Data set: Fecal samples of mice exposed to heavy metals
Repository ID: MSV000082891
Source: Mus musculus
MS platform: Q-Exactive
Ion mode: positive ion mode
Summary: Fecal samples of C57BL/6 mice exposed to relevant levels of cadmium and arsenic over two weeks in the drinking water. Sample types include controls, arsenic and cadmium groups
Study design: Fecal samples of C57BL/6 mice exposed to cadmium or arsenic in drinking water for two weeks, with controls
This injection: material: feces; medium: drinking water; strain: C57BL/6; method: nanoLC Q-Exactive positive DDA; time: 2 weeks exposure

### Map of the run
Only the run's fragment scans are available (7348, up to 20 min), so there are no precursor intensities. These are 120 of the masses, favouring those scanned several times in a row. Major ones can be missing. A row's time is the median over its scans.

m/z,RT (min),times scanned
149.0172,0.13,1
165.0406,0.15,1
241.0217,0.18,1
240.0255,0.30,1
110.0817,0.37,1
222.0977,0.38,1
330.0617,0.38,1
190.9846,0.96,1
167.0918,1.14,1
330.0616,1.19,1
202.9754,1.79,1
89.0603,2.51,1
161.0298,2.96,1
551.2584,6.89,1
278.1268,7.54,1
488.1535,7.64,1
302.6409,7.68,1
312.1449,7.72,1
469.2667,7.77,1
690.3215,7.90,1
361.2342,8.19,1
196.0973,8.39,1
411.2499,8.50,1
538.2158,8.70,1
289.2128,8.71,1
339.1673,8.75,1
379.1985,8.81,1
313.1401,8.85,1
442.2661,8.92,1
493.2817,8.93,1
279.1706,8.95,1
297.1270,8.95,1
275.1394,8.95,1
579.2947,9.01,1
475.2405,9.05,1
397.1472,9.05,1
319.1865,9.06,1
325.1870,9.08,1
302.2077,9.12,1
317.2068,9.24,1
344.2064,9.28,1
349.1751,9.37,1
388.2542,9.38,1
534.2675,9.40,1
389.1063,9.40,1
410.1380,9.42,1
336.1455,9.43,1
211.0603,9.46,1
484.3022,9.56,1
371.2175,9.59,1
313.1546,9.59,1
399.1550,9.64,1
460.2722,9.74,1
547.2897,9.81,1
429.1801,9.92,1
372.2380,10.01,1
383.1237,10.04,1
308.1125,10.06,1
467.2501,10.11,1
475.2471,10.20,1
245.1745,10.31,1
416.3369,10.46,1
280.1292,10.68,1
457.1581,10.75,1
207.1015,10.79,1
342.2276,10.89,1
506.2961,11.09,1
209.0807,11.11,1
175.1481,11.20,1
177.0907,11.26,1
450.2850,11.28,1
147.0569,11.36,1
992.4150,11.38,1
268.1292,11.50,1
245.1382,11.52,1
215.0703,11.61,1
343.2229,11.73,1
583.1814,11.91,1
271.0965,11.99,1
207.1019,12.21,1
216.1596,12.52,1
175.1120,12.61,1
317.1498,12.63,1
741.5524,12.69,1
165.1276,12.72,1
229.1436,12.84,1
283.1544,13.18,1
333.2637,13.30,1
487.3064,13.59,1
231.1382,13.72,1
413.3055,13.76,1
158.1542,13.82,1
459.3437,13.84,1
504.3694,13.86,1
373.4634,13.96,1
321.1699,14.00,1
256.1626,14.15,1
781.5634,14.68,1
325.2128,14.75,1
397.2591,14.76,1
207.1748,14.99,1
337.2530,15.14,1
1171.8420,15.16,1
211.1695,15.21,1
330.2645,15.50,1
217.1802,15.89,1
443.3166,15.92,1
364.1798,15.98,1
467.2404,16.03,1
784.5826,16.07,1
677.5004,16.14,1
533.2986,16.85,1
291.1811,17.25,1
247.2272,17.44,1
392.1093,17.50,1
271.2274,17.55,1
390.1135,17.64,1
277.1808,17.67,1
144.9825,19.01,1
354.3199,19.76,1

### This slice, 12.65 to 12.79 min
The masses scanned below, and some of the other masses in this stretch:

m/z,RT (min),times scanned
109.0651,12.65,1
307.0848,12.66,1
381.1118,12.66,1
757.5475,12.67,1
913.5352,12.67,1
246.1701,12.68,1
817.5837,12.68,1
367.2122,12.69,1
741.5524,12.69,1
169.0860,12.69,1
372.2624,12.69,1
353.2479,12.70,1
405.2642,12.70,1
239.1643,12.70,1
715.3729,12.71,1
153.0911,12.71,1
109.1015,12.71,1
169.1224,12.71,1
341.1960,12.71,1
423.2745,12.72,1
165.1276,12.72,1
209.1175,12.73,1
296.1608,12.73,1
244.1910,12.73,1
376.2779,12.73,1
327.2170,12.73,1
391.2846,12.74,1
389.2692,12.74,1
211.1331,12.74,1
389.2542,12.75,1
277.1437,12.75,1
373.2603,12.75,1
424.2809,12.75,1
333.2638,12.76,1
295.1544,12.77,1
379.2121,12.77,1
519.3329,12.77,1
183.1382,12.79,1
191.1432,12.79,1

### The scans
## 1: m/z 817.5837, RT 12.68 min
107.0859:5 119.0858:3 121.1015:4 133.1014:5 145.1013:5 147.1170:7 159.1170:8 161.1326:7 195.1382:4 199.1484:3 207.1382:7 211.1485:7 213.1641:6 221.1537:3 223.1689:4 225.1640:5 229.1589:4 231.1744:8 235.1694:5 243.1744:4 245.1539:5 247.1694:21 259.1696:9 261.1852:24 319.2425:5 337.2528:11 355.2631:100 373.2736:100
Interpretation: Ion formula C48H81O10+; adduct and structure open. Estimated probability 1.00.
Fragment ions: 373.2736 C24H37O3+ | 355.2631 C24H35O2+ | 337.2528 C24H33O+ | 319.2425 C24H31+ | 261.1852 C17H25O2+ | 259.1696 C17H23O2+ | 247.1694 C16H23O2+ | 245.1539 C16H21O2+ | 243.1744 C17H23O+ | 235.1694 C15H23O2+ | 231.1744 C16H23O+ | 225.1640 C17H21+ | 213.1641 C16H21+ | 211.1485 C16H19+ | 207.1382 C13H19O2+ | 161.1326 C12H17+ | 159.1170 C12H15+ | 147.1170 C11H15+ | 145.1013 C11H13+ | 133.1014 C10H13+ | 107.0859 C8H11+

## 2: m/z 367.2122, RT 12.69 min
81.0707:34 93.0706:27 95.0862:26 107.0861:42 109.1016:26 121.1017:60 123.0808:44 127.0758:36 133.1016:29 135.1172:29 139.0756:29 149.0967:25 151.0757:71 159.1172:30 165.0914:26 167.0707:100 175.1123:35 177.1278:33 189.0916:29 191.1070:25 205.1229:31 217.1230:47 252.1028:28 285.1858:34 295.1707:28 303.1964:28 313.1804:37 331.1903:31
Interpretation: Ion formula C20H31O6+; adduct and structure open. Estimated probability 0.99.
Fragment ions: 331.1903 C20H27O4+ | 313.1804 C20H25O3+ | 303.1964 C19H27O3+ | 295.1707 C20H23O2+ | 285.1858 C19H25O2+ | 217.1230 C14H17O2+ | 205.1229 C13H17O2+ | 191.1070 C12H15O2+ | 189.0916 C12H13O2+ | 177.1278 C12H17O+ | 175.1123 C12H15O+ | 167.0707 C9H11O3+ | 165.0914 C10H13O2+ | 159.1172 C12H15+ | 151.0757 C9H11O2+ | 149.0967 C10H13O+ | 139.0756 C8H11O2+ | 135.1172 C10H15+ | 133.1016 C10H13+ | 127.0758 C7H11O2+ | 123.0808 C8H11O+ | 121.1017 C9H13+ | 109.1016 C8H13+ | 107.0861 C8H11+ | 95.0862 C7H11+ | 93.0706 C7H9+ | 81.0707 C6H9+

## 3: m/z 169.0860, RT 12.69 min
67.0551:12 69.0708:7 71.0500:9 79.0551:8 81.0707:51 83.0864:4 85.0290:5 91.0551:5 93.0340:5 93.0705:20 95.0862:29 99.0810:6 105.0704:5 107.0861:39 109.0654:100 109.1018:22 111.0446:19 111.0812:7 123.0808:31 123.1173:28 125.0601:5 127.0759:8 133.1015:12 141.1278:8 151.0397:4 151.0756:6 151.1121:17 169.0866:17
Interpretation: Ion formula C9H13O3+; adduct and structure open. Estimated probability 0.99.
Fragment ions: 169.0866 precursor | 151.0756 C9H11O2+ | 127.0759 C7H11O2+ | 125.0601 C7H9O2+ | 123.0808 C8H11O+ | 111.0812 C7H11O+ | 111.0446 C6H7O2+ | 109.0654 C7H9O+ | 107.0861 C8H11+ | 105.0704 C8H9+ | 99.0810 C6H11O+ | 95.0862 C7H11+ | 93.0705 C7H9+ | 93.0340 C6H5O+ | 91.0551 C7H7+ | 85.0290 C4H5O2+ | 83.0864 C6H11+ | 81.0707 C6H9+ | 79.0551 C6H7+ | 71.0500 C4H7O+ | 69.0708 C5H9+ | 67.0551 C5H7+

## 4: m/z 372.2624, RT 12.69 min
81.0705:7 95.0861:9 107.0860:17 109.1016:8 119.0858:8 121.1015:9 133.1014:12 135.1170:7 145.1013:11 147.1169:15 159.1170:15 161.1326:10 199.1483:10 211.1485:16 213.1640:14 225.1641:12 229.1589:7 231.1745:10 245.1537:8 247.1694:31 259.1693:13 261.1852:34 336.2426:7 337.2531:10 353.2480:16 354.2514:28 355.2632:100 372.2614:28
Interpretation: Mass differences fit H2O to 354.2514. By mass alone: 161.1326 C12H17+, 159.1170 C12H15+, 147.1169 C11H15+, 145.1013 C11H13+, 135.1170 C10H15+, 133.1014 C10H13+, 121.1015 C9H13+, 119.0858 C9H11+, 109.1016 C8H13+, 107.0860 C8H11+, 95.0861 C7H11+, 81.0705 C6H9+. No formula scored well. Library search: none.

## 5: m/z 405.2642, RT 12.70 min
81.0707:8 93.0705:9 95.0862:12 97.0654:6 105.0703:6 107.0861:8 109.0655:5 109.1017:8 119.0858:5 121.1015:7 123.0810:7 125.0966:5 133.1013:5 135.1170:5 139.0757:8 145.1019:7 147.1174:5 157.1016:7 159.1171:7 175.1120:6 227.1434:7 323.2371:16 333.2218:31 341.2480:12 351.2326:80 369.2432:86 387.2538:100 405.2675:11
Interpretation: Likely formula C24H36O5 ([M+H]+, ion C24H37O5+). Estimated probability 0.83. Class: Steroids and steroid derivatives.
Fragment ions: 405.2675 precursor | 387.2538 C24H35O4+ | 369.2432 C24H33O3+ | 351.2326 C24H31O2+ | 341.2480 C23H33O2+ | 333.2218 C24H29O+ | 323.2371 C23H31O+ | 227.1434 C16H19O+ | 175.1120 C12H15O+ | 159.1171 C12H15+ | 157.1016 C12H13+ | 147.1174 C11H15+ | 145.1019 C11H13+ | 139.0757 C8H11O2+ | 135.1170 C10H15+ | 133.1013 C10H13+ | 125.0966 C8H13O+ | 123.0810 C8H11O+ | 121.1015 C9H13+ | 119.0858 C9H11+ | 109.1017 C8H13+ | 109.0655 C7H9O+ | 107.0861 C8H11+ | 105.0703 C8H9+ | 97.0654 C6H9O+ | 95.0862 C7H11+ | 93.0705 C7H9+ | 81.0707 C6H9+
Candidates for C24H36O5 [M+H]+, with the chance of each: 12alpha-hydroxy-3,7-diketocholanic acid, CC(CCC(=O)O)C1CCC2C3C(=O)CC4CC(=O)CCC4(C)C3CC(O)C12C, p=0.15 | 3alpha,12alpha-Dihydroxy-6-oxo-5beta-chol-7-en-24-oic Acid, CC(CCC(=O)O)C1CCC2C3=CC(=O)C4CC(O)CCC4(C)C3CC(O)C21C, p=0.09 | 6,7-diketolithocholic acid, CC(CCC(=O)O)C1CCC2C3C(=O)C(=O)C4CC(O)CCC4(C)C3CCC12C, p=0.04 | 3alpha-Hydroxy-1,7-dioxo-5beta-cholan-24-oic Acid, CC(CCC(=O)O)C1CCC2C3C(=O)CC4CC(O)CC(=O)C4(C)C3CCC12C, p=0.04 | 2beta,3beta-Dihydroxy-6-oxo-5alpha-chol-7-en-24-oic acid, CC(CCC(=O)O)C1CCC2C3=CC(=O)C4CC(O)C(O)CC4(C)C3CCC21C, p=0.03 | other, p=0.65

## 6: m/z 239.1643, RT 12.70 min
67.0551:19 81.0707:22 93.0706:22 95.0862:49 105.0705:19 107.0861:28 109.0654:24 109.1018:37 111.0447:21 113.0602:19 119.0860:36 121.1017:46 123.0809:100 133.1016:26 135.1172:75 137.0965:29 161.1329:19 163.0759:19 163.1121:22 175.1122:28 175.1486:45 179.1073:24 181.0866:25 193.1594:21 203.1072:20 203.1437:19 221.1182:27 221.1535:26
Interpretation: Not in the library, but it fragments like Walleminone (C=C1CC(O)C(O)C(C)C(=O)CC2C1CC2(C)C) offset by -14.0157 = -CH2. Ion C14H23O3+, neutral C14H22O3. The link is tentative.
Fragment ions: 221.1535 C14H21O2+ | 203.1437 C14H19O+ | 179.1073 C11H15O2+ | 175.1486 C13H19+ | 163.1121 C11H15O+ | 161.1329 C12H17+ | 137.0965 C9H13O+ | 135.1172 C10H15+ | 133.1016 C10H13+ | 123.0809 C8H11O+ | 121.1017 C9H13+ | 119.0860 C9H11+ | 111.0447 C6H7O2+ | 109.1018 C8H13+ | 109.0654 C7H9O+ | 107.0861 C8H11+ | 105.0705 C8H9+ | 95.0862 C7H11+ | 93.0706 C7H9+ | 81.0707 C6H9+ | 67.0551 C5H7+

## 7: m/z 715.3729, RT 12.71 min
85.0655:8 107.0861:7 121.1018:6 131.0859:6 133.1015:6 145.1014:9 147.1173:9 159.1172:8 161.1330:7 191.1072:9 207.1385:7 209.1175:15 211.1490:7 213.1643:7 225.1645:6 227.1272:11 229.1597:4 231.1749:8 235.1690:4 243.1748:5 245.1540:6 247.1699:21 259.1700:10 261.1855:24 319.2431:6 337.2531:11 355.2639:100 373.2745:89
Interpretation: By mass alone: 161.1330 C12H17+, 159.1172 C12H15+, 147.1173 C11H15+, 145.1014 C11H13+, 133.1015 C10H13+, 131.0859 C10H11+, 121.1018 C9H13+, 107.0861 C8H11+, 85.0655 C5H9O+. Tentative formulas, best first: C32H59O17+ 0.16; C39H55O12+ 0.09. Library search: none.

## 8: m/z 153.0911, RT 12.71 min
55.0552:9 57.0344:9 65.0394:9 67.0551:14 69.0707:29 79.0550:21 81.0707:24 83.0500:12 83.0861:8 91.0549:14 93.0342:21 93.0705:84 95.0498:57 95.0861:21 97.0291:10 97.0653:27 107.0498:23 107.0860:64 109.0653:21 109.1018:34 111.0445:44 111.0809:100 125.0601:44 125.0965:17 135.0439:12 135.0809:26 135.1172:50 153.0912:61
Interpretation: Ion formula C9H13O2+; adduct and structure open. Estimated probability 1.00.
Fragment ions: 153.0912 precursor | 135.0809 C9H11O+ | 125.0965 C8H13O+ | 125.0601 C7H9O2+ | 111.0809 C7H11O+ | 111.0445 C6H7O2+ | 109.1018 C8H13+ | 109.0653 C7H9O+ | 107.0860 C8H11+ | 107.0498 C7H7O+ | 97.0653 C6H9O+ | 97.0291 C5H5O2+ | 95.0861 C7H11+ | 95.0498 C6H7O+ | 93.0705 C7H9+ | 93.0342 C6H5O+ | 91.0549 C7H7+ | 83.0861 C6H11+ | 83.0500 C5H7O+ | 81.0707 C6H9+ | 79.0550 C6H7+ | 69.0707 C5H9+ | 67.0551 C5H7+ | 65.0394 C5H5+ | 57.0344 C3H5O+ | 55.0552 C4H7+

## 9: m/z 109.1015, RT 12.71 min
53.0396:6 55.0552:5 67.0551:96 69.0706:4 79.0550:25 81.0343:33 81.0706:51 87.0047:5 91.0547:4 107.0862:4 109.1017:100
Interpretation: Ion formula C8H13+; adduct and structure open. Estimated probability 1.00.
Fragment ions: 109.1017 precursor | 81.0706 C6H9+ | 79.0550 C6H7+ | 69.0706 C5H9+ | 67.0551 C5H7+ | 55.0552 C4H7+ | 53.0396 C4H5+

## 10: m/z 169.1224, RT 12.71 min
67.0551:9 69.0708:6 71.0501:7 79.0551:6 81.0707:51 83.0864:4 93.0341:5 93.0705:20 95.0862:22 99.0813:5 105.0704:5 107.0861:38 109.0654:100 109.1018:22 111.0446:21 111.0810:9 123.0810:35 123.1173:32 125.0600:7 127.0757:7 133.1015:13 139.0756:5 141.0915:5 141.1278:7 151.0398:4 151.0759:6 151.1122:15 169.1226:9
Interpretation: Ion formula C10H17O2+; adduct and structure open. Estimated probability 1.00.
Fragment ions: 169.1226 precursor | 151.1122 C10H15O+ | 141.1278 C9H17O+ | 141.0915 C8H13O2+ | 139.0756 C8H11O2+ | 133.1015 C10H13+ | 127.0757 C7H11O2+ | 125.0600 C7H9O2+ | 123.1173 C9H15+ | 123.0810 C8H11O+ | 111.0810 C7H11O+ | 111.0446 C6H7O2+ | 109.1018 C8H13+ | 109.0654 C7H9O+ | 107.0861 C8H11+ | 105.0704 C8H9+ | 99.0813 C6H11O+ | 95.0862 C7H11+ | 93.0705 C7H9+ | 83.0864 C6H11+ | 81.0707 C6H9+ | 79.0551 C6H7+ | 71.0501 C4H7O+ | 69.0708 C5H9+ | 67.0551 C5H7+

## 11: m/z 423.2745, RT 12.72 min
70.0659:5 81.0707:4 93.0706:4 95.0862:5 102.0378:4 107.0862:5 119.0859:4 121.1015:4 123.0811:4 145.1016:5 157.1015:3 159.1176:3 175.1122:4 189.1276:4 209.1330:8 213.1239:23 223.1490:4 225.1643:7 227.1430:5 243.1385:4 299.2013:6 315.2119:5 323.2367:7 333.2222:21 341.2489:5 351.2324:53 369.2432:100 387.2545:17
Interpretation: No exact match. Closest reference: 3-alpha-7-beta-12-keto, CC(CCC(=O)O)C1CCC2C3C(O)CC4CC(O)CCC4(C)C3CC(=O)C12C ([M+H]+ 407.2792), shifted by +15.9949 (+O). That gives C24H38O6 ([M+H]+). Treat the relationship as a lead only.
Fragment ions: 387.2545 C24H35O4+ | 369.2432 C24H33O3+ | 351.2324 C24H31O2+ | 341.2489 C23H33O2+ | 333.2222 C24H29O+ | 323.2367 C23H31O+ | 227.1430 C16H19O+ | 225.1643 C17H21+ | 209.1330 C16H17+ | 175.1122 C12H15O+ | 159.1176 C12H15+ | 157.1015 C12H13+ | 145.1016 C11H13+ | 123.0811 C8H11O+ | 121.1015 C9H13+ | 119.0859 C9H11+ | 107.0862 C8H11+ | 95.0862 C7H11+ | 93.0706 C7H9+ | 81.0707 C6H9+

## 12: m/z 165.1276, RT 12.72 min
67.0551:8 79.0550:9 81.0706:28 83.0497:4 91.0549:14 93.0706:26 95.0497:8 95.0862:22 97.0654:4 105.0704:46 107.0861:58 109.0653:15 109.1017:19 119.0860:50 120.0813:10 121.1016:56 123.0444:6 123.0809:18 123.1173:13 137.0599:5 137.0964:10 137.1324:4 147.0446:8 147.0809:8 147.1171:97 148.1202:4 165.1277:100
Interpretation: Precursor ion composition C11H17O+; no structure assigned.
Fragment ions: 165.1277 precursor | 147.1171 C11H15+ | 137.1324 C10H17+ | 137.0964 C9H13O+ | 123.1173 C9H15+ | 123.0809 C8H11O+ | 121.1016 C9H13+ | 119.0860 C9H11+ | 109.1017 C8H13+ | 109.0653 C7H9O+ | 107.0861 C8H11+ | 105.0704 C8H9+ | 95.0862 C7H11+ | 95.0497 C6H7O+ | 93.0706 C7H9+ | 91.0549 C7H7+ | 83.0497 C5H7O+ | 81.0706 C6H9+ | 79.0550 C6H7+ | 67.0551 C5H7+

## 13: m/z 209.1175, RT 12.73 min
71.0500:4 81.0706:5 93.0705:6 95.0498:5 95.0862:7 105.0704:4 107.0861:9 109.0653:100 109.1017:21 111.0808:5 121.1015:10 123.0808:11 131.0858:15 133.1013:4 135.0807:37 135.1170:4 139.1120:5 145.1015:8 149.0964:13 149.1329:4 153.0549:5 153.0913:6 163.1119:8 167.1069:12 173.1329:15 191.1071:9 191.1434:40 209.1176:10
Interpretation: Ion formula C12H17O3+; adduct and structure open. Estimated probability 0.99.
Fragment ions: 209.1176 precursor | 191.1071 C12H15O2+ | 167.1069 C10H15O2+ | 163.1119 C11H15O+ | 153.0913 C9H13O2+ | 153.0549 C8H9O3+ | 149.0964 C10H13O+ | 145.1015 C11H13+ | 139.1120 C9H15O+ | 135.1170 C10H15+ | 135.0807 C9H11O+ | 133.1013 C10H13+ | 131.0858 C10H11+ | 123.0808 C8H11O+ | 121.1015 C9H13+ | 111.0808 C7H11O+ | 109.1017 C8H13+ | 109.0653 C7H9O+ | 107.0861 C8H11+ | 105.0704 C8H9+ | 95.0862 C7H11+ | 95.0498 C6H7O+ | 93.0705 C7H9+ | 81.0706 C6H9+ | 71.0500 C4H7O+

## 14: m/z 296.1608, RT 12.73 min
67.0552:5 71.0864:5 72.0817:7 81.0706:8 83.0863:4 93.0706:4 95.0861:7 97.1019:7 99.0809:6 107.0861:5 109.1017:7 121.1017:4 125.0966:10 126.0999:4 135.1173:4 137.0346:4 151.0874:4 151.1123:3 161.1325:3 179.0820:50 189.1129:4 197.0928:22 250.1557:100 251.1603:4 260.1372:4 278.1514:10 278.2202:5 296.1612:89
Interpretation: Likely formula C14H21N3O4 ([M+H]+, ion C14H22N3O4+). Estimated probability 0.86. Class: Carboxylic acids and derivatives.
Fragment ions: 296.1612 precursor | 278.1514 C14H20N3O3+ | 250.1557 C13H20N3O2+ | 197.0928 C9H13N2O3+ | 179.0820 C9H11N2O2+ | 125.0966 C8H13O+ | 121.1017 C9H13+ | 109.1017 C8H13+ | 107.0861 C8H11+ | 99.0809 C6H11O+ | 97.1019 C7H13+ | 95.0861 C7H11+ | 93.0706 C7H9+ | 83.0863 C6H11+ | 81.0706 C6H9+ | 72.0817 C4H10N+ | 71.0864 C5H11+ | 67.0552 C5H7+

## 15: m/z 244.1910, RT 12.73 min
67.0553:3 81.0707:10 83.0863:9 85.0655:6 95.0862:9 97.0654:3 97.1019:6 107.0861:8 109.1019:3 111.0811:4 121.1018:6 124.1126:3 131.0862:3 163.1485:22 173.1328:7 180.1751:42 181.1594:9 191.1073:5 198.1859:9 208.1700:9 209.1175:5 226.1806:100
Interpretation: Likely formula C13H25NO3 ([M+H]+, ion C13H26NO3+). Estimated probability 0.98.
Fragment ions: 226.1806 C13H24NO2+ | 208.1700 C13H22NO+ | 198.1859 C12H24NO+ | 181.1594 C12H21O+ | 180.1751 C12H22N+ | 173.1328 C13H17+ | 163.1485 C12H19+ | 121.1018 C9H13+ | 111.0811 C7H11O+ | 107.0861 C8H11+ | 97.1019 C7H13+ | 95.0862 C7H11+ | 85.0655 C5H9O+ | 83.0863 C6H11+ | 81.0707 C6H9+
Candidates for C13H25NO3 [M+H]+, with the chance of each: 13-amino-13-oxotridecanoic acid, NC(=O)CCCCCCCCCCCC(=O)O (in silico), p=0.21 | other, p=0.79

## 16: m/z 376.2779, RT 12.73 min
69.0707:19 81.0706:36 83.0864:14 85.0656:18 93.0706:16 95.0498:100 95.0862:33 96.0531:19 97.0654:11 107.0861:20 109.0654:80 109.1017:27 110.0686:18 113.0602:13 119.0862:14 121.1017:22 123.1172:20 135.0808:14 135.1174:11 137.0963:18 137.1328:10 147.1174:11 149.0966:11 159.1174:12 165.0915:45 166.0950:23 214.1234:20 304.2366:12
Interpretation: By mass alone: 159.1174 C12H15+, 147.1174 C11H15+, 137.1328 C10H17+, 135.1174 C10H15+, 123.1172 C9H15+, 121.1017 C9H13+, 119.0862 C9H11+, 109.1017 C8H13+, 109.0654 C7H9O+, 107.0861 C8H11+, 97.0654 C6H9O+, 95.0862 C7H11+, 95.0498 C6H7O+, 93.0706 C7H9+, 85.0656 C5H9O+, 83.0864 C6H11+, 81.0706 C6H9+, 69.0707 C5H9+. No formula scored well. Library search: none.

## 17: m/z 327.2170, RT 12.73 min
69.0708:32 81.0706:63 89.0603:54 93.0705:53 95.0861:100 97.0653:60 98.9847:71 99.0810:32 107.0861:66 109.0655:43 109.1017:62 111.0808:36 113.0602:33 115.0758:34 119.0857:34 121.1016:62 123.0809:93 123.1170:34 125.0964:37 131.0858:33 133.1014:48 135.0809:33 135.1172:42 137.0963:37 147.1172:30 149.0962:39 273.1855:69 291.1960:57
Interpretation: Likely formula C18H30O5 ([M+H]+, ion C18H31O5+). Estimated probability 0.90.
Fragment ions: 291.1960 C18H27O3+ | 273.1855 C18H25O2+ | 149.0962 C10H13O+ | 147.1172 C11H15+ | 137.0963 C9H13O+ | 135.1172 C10H15+ | 135.0809 C9H11O+ | 133.1014 C10H13+ | 131.0858 C10H11+ | 125.0964 C8H13O+ | 123.1170 C9H15+ | 123.0809 C8H11O+ | 121.1016 C9H13+ | 119.0857 C9H11+ | 115.0758 C6H11O2+ | 113.0602 C6H9O2+ | 111.0808 C7H11O+ | 109.1017 C8H13+ | 109.0655 C7H9O+ | 107.0861 C8H11+ | 99.0810 C6H11O+ | 97.0653 C6H9O+ | 95.0861 C7H11+ | 93.0705 C7H9+ | 81.0706 C6H9+ | 69.0708 C5H9+

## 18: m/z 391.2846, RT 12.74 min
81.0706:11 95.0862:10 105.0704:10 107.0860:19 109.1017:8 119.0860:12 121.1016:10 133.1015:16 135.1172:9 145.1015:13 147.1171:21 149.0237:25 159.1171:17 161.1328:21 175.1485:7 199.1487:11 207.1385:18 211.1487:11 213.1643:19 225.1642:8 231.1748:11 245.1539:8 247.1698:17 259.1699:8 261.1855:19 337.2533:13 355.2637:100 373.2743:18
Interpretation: Level 2: cholic acid | C24H40O5 | [M+H-H2O]+ | CC(CCC(=O)O)C1CCC2C3C(O)CC4CC(O)CCC4(C)C3CC(O)C12C.
Fragment ions: 373.2743 C24H37O3+ | 355.2637 C24H35O2+ | 337.2533 C24H33O+ | 261.1855 C17H25O2+ | 259.1699 C17H23O2+ | 247.1698 C16H23O2+ | 245.1539 C16H21O2+ | 231.1748 C16H23O+ | 213.1643 C16H21+ | 211.1487 C16H19+ | 207.1385 C13H19O2+ | 199.1487 C15H19+ | 175.1485 C13H19+ | 161.1328 C12H17+ | 159.1171 C12H15+ | 147.1171 C11H15+ | 145.1015 C11H13+ | 135.1172 C10H15+ | 133.1015 C10H13+ | 121.1016 C9H13+ | 119.0860 C9H11+ | 109.1017 C8H13+ | 107.0860 C8H11+ | 105.0704 C8H9+

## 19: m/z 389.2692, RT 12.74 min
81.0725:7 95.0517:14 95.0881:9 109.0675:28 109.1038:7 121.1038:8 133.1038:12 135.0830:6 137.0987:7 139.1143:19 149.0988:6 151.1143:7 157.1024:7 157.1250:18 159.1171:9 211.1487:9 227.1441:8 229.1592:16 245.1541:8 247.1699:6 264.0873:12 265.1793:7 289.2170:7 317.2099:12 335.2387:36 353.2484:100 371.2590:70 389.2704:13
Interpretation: Ion formula C24H37O4+; adduct and structure open. Estimated probability 1.00. Class: Steroids and steroid derivatives.
Fragment ions: 389.2704 precursor | 371.2590 C24H35O3+ | 353.2484 C24H33O2+ | 335.2387 C24H31O+ | 289.2170 C19H29O2+ | 247.1699 C16H23O2+ | 245.1541 C16H21O2+ | 229.1592 C16H21O+ | 227.1441 C16H19O+ | 211.1487 C16H19+ | 159.1171 C12H15+ | 157.1024 C12H13+

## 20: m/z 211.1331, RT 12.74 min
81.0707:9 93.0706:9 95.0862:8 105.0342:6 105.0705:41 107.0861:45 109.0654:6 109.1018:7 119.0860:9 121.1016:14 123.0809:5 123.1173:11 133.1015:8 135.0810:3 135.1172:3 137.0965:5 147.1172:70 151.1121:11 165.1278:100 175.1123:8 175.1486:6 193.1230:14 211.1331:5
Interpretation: Likely formula C12H18O3 ([M+H]+, ion C12H19O3+). Estimated probability 0.76.
Fragment ions: 211.1331 precursor | 193.1230 C12H17O2+ | 175.1123 C12H15O+ | 165.1278 C11H17O+ | 151.1121 C10H15O+ | 147.1172 C11H15+ | 137.0965 C9H13O+ | 133.1015 C10H13+ | 123.1173 C9H15+ | 123.0809 C8H11O+ | 121.1016 C9H13+ | 119.0860 C9H11+ | 109.1018 C8H13+ | 109.0654 C7H9O+ | 107.0861 C8H11+ | 105.0705 C8H9+ | 105.0342 C7H5O+ | 95.0862 C7H11+ | 93.0706 C7H9+ | 81.0707 C6H9+

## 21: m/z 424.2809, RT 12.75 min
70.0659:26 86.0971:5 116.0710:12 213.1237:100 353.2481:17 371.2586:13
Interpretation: Likely formula C22H37N3O5 ([M+H]+, ion C22H38N3O5+). Estimated probability 0.99. Class: Polypeptides.
Fragment ions: 371.2586 C22H33N3O2+• | 353.2481 C22H31N3O+• | 213.1237 C10H17N2O3+ | 116.0710 C5H10NO2+ | 86.0971 C5H12N+ | 70.0659 C4H8N+

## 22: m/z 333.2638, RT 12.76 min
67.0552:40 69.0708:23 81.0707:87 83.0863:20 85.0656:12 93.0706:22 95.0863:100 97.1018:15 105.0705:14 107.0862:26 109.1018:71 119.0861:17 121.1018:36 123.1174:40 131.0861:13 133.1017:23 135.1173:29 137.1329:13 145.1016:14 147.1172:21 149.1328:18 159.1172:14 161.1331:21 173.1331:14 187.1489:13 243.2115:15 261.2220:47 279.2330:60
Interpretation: Likely formula C18H36O5 ([M+H]+, ion C18H37O5+). Estimated probability 0.96.
Fragment ions: 279.2330 C18H31O2+ | 261.2220 C18H29O+ | 243.2115 C18H27+ | 173.1331 C13H17+ | 161.1331 C12H17+ | 159.1172 C12H15+ | 149.1328 C11H17+ | 147.1172 C11H15+ | 145.1016 C11H13+ | 137.1329 C10H17+ | 135.1173 C10H15+ | 133.1017 C10H13+ | 131.0861 C10H11+ | 123.1174 C9H15+ | 121.1018 C9H13+ | 119.0861 C9H11+ | 109.1018 C8H13+ | 107.0862 C8H11+ | 105.0705 C8H9+ | 97.1018 C7H13+ | 95.0863 C7H11+ | 93.0706 C7H9+ | 85.0656 C5H9O+ | 83.0863 C6H11+ | 81.0707 C6H9+ | 69.0708 C5H9+ | 67.0552 C5H7+
Candidates for C18H36O5 [M+H]+, with the chance of each: CCCCCC(O)C(O)CC(O)CCCCCCCCC(=O)O (in silico), p=0.05 | 9,10,13-trihydroxystearic acid, CCCCCC(O)CCC(O)C(O)CCCCCCCC(=O)O, p=0.04 | 9,12,13-trihydroxyoctadecanoic acid, CCCCCC(O)C(O)CCC(O)CCCCCCCC(=O)O (in silico), p=0.03 | other, p=0.88

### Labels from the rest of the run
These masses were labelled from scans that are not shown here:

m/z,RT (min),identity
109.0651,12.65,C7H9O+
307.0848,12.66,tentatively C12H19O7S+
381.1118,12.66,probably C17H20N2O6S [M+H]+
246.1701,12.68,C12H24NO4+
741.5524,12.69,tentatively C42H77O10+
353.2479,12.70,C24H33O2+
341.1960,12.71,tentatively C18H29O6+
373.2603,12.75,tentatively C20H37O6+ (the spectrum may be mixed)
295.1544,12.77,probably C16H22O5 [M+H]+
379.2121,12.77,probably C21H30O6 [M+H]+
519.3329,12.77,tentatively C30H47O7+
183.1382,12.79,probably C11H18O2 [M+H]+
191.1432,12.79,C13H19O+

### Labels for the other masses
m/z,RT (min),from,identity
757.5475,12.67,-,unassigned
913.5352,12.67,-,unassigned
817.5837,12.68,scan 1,C48H81O10+
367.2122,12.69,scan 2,C20H31O6+
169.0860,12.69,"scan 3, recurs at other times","C9H13O3+ (perhaps background, or a peak's tail)"
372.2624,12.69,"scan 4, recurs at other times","unassigned (perhaps background, or a peak's tail)"
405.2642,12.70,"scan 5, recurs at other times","probably C24H36O5 [M+H]+ (perhaps background, or a peak's tail)"
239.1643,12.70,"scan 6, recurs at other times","C14H23O3+ (perhaps background, or a peak's tail)"
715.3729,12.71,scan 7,unassigned
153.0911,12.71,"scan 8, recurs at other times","C9H13O2+ (perhaps background, or a peak's tail)"
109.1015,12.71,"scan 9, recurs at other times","C8H13+ (perhaps background, or a peak's tail)"
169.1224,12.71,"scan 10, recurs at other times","C10H17O2+ (perhaps background, or a peak's tail)"
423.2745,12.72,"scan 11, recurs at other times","probably C24H38O6 [M+H]+ (perhaps background, or a peak's tail)"
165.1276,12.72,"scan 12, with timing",probably [M+H-H2O]+ of the molecule that gives 183.1382 (C11H18O2)
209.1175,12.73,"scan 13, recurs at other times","C12H17O3+ (perhaps background, or a peak's tail)"
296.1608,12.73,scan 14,probably C14H21N3O4 [M+H]+
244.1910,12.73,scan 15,probably C13H25NO3 [M+H]+
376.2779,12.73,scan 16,unassigned
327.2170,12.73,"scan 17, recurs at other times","probably C18H30O5 [M+H]+ (perhaps background, or a peak's tail)"
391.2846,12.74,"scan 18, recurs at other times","putatively cholic acid, C24H40O5 [M+H-H2O]+ (perhaps background, or a peak's tail)"
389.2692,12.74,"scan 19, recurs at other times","C24H37O4+ (perhaps background, or a peak's tail)"
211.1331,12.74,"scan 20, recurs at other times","probably C12H18O3 [M+H]+ (perhaps background, or a peak's tail)"
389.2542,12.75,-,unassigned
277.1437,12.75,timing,probably [M+H-H2O]+ of the molecule that gives 295.1544 (C16H22O5)
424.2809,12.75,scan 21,probably C22H37N3O5 [M+H]+
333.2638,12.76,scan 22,probably C18H36O5 [M+H]+

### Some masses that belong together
- At 12.77 min, 2 masses probably come from one molecule, C16H22O5: 295.1544 [M+H]+ and 277.1437 [M+H-H2O]+.
- At 12.79 min, 2 masses probably come from one molecule, C11H18O2: 183.1382 [M+H]+ and 165.1276 [M+H-H2O]+.